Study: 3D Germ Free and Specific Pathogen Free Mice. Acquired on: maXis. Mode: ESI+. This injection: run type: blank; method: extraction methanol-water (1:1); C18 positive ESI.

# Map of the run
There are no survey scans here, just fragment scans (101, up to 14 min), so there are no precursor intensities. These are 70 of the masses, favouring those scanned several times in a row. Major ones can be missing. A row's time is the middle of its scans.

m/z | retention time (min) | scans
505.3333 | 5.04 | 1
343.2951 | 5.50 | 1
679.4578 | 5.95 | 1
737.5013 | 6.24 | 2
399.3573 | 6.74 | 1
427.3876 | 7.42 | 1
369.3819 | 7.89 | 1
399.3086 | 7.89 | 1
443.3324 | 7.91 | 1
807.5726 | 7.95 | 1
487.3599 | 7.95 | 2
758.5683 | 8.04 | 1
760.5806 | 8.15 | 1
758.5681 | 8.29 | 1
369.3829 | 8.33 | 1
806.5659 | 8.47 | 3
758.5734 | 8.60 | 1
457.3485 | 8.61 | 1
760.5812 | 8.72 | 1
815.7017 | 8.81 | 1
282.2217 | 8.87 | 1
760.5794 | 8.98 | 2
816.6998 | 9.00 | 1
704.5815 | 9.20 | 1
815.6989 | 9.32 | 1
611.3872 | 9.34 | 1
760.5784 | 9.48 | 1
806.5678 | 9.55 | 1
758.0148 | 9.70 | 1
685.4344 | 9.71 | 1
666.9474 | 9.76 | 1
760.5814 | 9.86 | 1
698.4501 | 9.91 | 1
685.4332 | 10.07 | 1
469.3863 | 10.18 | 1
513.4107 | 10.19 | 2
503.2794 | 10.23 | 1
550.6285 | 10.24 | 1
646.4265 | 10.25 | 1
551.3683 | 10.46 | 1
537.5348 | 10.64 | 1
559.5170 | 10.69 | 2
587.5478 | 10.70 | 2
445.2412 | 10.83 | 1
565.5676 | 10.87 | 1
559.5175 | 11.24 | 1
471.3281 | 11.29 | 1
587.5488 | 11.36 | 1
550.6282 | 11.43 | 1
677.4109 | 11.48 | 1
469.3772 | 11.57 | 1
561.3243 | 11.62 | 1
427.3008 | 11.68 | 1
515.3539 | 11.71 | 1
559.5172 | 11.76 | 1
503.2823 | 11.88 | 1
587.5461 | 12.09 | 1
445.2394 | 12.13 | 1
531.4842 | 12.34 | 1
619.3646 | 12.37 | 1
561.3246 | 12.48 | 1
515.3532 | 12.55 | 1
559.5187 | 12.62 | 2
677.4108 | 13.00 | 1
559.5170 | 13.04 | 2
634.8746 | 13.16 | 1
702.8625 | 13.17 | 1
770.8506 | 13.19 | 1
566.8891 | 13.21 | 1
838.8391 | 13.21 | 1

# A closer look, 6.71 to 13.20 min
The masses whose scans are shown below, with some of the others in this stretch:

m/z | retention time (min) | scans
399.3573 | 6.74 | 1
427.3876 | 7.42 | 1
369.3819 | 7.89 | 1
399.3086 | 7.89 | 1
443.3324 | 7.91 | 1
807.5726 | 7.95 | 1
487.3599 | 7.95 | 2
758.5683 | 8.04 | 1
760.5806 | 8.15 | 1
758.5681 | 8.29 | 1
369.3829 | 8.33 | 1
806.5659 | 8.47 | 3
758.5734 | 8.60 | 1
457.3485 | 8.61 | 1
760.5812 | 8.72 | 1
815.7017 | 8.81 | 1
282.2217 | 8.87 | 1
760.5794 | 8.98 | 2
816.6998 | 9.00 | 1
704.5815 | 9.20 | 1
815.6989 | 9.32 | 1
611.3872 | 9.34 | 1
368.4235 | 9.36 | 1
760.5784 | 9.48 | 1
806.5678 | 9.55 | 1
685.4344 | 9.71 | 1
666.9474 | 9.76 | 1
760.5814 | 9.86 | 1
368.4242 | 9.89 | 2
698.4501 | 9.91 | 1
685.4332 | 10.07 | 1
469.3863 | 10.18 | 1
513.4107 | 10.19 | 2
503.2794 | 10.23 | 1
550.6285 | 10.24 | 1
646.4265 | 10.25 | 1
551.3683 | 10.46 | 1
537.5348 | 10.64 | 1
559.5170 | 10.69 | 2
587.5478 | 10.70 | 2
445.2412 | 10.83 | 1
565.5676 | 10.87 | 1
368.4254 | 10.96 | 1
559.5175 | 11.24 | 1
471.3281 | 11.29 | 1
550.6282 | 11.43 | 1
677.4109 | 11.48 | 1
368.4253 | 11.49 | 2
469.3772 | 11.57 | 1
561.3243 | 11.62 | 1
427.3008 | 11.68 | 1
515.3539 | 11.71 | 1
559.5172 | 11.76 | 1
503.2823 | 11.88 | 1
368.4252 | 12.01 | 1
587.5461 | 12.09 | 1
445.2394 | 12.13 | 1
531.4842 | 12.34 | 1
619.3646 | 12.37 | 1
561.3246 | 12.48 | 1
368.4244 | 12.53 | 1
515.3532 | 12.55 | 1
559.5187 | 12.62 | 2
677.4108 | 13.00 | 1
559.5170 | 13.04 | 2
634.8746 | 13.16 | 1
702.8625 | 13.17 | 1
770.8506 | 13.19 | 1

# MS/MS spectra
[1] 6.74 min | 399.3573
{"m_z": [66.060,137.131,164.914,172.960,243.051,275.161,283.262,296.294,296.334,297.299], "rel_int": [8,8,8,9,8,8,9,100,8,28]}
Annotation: C23H47N2O3+; most likely C23H46N2O3 as [M+H]+. No structure assigned. Likely class: Carboxylic acids and derivatives.
Chance of each structure for C23H46N2O3 [M+H]+: 50% pendecamaine, CCCCCCCCCCCCCCCC(=O)NCCC[N+](C)(C)CC(=O)[O-] | 50% something else
Assigned peaks: 296.294 = C19H38NO+ | 283.262 = C18H35O2+

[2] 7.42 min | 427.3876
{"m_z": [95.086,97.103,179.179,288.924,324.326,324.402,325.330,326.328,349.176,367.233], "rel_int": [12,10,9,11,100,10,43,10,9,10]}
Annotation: Ion formula probably C25H51N2O3+.
Chance of each structure for C25H50N2O3 [M+H]+: 29% carboxymethyl-dimethyl-[3-(octadecanoylamino)propyl]azanium, CCCCCCCCCCCCCCCCCC(=O)NCCC[N+](C)(C)CC(=O)[O-] | 5% CC(C)CCCCCCCCCCCCCCC(=O)NCCC[N+](C)(C)CC(=O)[O-] | 66% something else
Assigned peaks: 324.326 = C21H42NO+ | 179.179 = C13H23+ | 95.086 = C7H11+

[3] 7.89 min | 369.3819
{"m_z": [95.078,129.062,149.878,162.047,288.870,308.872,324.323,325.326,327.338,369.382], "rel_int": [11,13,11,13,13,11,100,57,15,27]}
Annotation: Composition C23H49N2O+; not identified further. A better scan would help confirm this.

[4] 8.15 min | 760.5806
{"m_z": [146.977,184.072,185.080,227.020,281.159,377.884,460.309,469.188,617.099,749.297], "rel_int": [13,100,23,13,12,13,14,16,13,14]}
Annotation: Composition C42H83NO8P+; not identified further. A better scan would help confirm this.

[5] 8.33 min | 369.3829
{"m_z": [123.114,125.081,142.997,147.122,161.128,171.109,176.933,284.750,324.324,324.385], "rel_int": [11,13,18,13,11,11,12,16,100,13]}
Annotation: Composition C23H49N2O+; not identified further. A better scan would help confirm this.

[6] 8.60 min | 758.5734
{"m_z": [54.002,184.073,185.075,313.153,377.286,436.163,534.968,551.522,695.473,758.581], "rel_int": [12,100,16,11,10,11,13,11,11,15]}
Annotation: Likely the lipid PC 34:2 (C42H80NO8P, [M+H]+). A better scan would help confirm this.
Assigned peaks: 551.522 = C39H67O+ | 377.286 = C27H37O+ | 184.073 = C5H15NO4P+

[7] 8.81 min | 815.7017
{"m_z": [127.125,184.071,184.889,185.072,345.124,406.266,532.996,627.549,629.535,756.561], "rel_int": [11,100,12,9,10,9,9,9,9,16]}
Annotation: Ion formula probably C47H96N2O6P+.

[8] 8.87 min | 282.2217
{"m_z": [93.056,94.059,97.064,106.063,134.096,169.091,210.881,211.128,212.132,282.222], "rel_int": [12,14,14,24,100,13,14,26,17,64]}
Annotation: C20H28N+; most likely C20H27N as [M+H]+. No structure assigned. Much of the strong signal is not assigned to this ion.

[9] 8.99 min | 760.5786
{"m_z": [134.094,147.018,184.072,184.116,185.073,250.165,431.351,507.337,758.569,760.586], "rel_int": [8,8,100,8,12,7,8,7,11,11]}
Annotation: Likely the lipid PC 34:1 (C42H82NO8P, [M+H]+). A better scan would help confirm this.
Assigned peaks: 760.586 = C42H83NO8P+ precursor | 250.165 = C11H24NO5+ | 184.072 = C5H15NO4P+

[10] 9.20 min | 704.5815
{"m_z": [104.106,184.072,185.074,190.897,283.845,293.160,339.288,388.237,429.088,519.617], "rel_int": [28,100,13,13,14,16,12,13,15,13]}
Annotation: Unknown.

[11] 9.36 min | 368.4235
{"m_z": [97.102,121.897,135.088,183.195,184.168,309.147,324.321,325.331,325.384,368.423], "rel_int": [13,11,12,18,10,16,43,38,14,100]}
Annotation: Ion formula probably C25H54N+. A better scan would help confirm this.

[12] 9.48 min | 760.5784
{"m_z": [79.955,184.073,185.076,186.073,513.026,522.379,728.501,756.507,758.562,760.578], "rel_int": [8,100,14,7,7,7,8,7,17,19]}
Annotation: Unassigned.

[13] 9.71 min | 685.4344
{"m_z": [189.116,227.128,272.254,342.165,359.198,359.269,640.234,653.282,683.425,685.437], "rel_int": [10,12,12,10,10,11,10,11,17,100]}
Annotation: Composition C42H63NaO4P+; not identified further. Another ion of the same compound would help confirm this.

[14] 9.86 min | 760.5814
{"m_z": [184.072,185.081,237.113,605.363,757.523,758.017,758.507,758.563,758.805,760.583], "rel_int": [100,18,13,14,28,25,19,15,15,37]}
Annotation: Ion formula probably C42H83NO8P+.

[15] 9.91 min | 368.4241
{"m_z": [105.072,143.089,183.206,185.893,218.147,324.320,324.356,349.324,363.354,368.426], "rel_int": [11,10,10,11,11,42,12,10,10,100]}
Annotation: Ion formula probably C25H54N+. A better scan would help confirm this.

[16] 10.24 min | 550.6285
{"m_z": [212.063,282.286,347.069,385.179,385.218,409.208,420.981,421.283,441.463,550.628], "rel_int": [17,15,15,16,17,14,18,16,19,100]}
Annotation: Ion formula probably C38H80N+. Much of the strong signal is not assigned to this ion.

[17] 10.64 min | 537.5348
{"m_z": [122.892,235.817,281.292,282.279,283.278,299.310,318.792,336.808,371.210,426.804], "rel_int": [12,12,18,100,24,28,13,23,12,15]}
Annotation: C34H69N2O2+; most likely C34H68N2O2 as [M+H]+. No structure assigned. Much of the strong signal is not assigned to this ion.

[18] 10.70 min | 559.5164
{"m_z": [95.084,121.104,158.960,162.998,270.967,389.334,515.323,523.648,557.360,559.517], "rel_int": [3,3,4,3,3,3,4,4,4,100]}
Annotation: Elutes with scan 17, and together they fit one molecule, C34H68N2O2, as [M+H]+ there and [M+Na]+ here. The ion is then C34H68N2NaO2+.

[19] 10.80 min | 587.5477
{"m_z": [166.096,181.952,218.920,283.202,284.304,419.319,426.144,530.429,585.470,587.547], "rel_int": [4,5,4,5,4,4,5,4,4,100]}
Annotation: Ion formula probably C36H72N2NaO2+. Another ion of the same compound would help confirm this.

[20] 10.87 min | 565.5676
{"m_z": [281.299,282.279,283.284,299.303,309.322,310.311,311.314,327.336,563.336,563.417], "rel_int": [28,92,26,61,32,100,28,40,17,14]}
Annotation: Ion formula probably C36H73N2O2+.

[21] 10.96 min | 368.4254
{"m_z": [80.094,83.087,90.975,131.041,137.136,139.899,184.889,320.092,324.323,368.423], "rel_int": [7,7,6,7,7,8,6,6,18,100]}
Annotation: Ion formula probably C25H54N+. A better scan would help confirm this.

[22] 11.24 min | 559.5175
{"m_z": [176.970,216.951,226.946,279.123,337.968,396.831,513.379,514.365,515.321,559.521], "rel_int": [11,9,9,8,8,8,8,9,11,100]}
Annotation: Ion formula probably C34H68N2NaO2+. Another ion of the same compound would help confirm this.

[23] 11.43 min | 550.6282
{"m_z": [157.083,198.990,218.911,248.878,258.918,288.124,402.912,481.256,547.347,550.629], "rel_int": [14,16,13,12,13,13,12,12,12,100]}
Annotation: Ion formula probably C38H80N+. Much of the strong signal is not assigned to this ion.

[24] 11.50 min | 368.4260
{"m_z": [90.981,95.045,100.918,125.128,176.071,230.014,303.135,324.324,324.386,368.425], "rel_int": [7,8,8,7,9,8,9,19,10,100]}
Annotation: Ion formula probably C25H54N+. A better scan would help confirm this.

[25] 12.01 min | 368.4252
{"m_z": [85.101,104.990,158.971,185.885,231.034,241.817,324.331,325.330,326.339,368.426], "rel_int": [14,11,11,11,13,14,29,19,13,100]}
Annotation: Ion formula probably C25H54N+. A better scan would help confirm this. Much of the strong signal is not assigned to this ion.

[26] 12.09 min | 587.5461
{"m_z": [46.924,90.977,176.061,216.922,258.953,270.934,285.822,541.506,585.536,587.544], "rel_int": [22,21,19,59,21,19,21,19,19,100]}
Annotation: Reads as inorganic or metal-containing ion.

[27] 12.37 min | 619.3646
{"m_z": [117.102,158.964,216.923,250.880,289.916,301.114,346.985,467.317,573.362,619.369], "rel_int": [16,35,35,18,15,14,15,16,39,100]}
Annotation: Neutral losses: CH2O2 to 573.362.

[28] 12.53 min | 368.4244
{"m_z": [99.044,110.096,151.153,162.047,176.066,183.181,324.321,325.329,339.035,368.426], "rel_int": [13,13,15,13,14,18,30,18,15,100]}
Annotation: Ion formula probably C25H54N+. Much of the strong signal is not assigned to this ion.

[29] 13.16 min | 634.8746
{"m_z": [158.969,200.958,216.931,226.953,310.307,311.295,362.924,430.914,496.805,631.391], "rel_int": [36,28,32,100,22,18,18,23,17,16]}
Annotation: Reads as salt cluster ion.

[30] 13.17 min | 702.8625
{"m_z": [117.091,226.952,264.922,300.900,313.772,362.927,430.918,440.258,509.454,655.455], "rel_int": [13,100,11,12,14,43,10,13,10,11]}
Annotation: Reads as salt cluster ion. A better scan would help confirm this.

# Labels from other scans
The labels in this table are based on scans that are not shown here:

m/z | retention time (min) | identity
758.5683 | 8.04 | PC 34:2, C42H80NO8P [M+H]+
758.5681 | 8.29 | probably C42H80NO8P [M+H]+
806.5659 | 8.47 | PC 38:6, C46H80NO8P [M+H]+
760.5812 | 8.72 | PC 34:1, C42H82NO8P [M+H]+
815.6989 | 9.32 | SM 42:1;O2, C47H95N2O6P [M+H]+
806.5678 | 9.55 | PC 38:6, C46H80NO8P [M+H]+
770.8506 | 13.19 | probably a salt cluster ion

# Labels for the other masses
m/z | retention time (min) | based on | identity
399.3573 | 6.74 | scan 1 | probably C23H46N2O3 [M+H]+
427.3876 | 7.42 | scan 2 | tentatively C25H51N2O3+
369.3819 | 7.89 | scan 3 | probably C23H49N2O+
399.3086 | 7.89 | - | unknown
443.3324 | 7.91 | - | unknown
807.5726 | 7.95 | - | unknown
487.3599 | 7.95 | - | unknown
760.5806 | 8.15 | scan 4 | probably C42H83NO8P+
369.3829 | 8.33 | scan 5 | probably C23H49N2O+
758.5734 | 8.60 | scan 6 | likely PC 34:2, C42H80NO8P [M+H]+
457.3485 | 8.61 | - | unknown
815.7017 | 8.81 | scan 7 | tentatively C47H96N2O6P+
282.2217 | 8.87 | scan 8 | probably C20H27N [M+H]+ (the spectrum may be mixed)
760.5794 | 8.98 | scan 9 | likely PC 34:1, C42H82NO8P [M+H]+
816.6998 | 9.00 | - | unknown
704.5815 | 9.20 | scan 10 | unknown
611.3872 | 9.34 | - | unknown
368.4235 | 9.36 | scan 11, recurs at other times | tentatively C25H54N+ (perhaps background, or a peak's tail)
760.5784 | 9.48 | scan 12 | unknown
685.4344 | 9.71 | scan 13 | probably C42H63NaO4P+
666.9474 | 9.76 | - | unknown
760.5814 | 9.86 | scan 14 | tentatively C42H83NO8P+
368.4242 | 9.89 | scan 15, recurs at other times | tentatively C25H54N+ (perhaps background, or a peak's tail)
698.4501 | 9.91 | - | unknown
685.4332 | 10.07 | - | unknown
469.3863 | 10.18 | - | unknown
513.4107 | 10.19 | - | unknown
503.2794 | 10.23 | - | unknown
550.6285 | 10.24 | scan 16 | tentatively C38H80N+ (the spectrum may be mixed)
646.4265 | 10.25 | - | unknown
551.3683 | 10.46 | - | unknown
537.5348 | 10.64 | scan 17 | probably C34H68N2O2 [M+H]+ (the spectrum may be mixed)
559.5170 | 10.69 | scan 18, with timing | probably [M+Na]+ of the molecule that gives 537.5348 (C34H68N2O2)
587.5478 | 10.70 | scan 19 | tentatively C36H72N2NaO2+
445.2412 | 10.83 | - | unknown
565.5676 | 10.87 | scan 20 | tentatively C36H73N2O2+
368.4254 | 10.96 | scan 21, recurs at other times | tentatively C25H54N+ (perhaps background, or a peak's tail)
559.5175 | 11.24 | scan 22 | tentatively C34H68N2NaO2+
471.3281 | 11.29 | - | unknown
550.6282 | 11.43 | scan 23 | tentatively C38H80N+ (the spectrum may be mixed)
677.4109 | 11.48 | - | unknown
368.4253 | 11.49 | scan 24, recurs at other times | tentatively C25H54N+ (perhaps background, or a peak's tail)
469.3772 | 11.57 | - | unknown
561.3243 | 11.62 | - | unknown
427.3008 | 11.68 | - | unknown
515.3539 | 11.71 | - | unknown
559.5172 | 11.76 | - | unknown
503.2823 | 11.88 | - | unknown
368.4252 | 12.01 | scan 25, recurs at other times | tentatively C25H54N+ (the spectrum may be mixed) (perhaps background, or a peak's tail)
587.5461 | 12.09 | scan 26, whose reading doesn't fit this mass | unknown
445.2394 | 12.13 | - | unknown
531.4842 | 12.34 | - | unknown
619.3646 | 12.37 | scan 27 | unknown
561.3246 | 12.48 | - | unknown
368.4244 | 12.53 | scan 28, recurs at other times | tentatively C25H54N+ (the spectrum may be mixed) (perhaps background, or a peak's tail)
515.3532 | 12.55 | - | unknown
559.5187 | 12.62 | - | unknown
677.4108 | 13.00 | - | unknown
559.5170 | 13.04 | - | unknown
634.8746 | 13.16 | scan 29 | probably a salt cluster ion
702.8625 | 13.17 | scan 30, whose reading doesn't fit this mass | unknown

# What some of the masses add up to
- At 10.64 min, 2 masses probably come from one molecule, C34H68N2O2: 537.5348 [M+H]+ and 559.5170 [M+Na]+.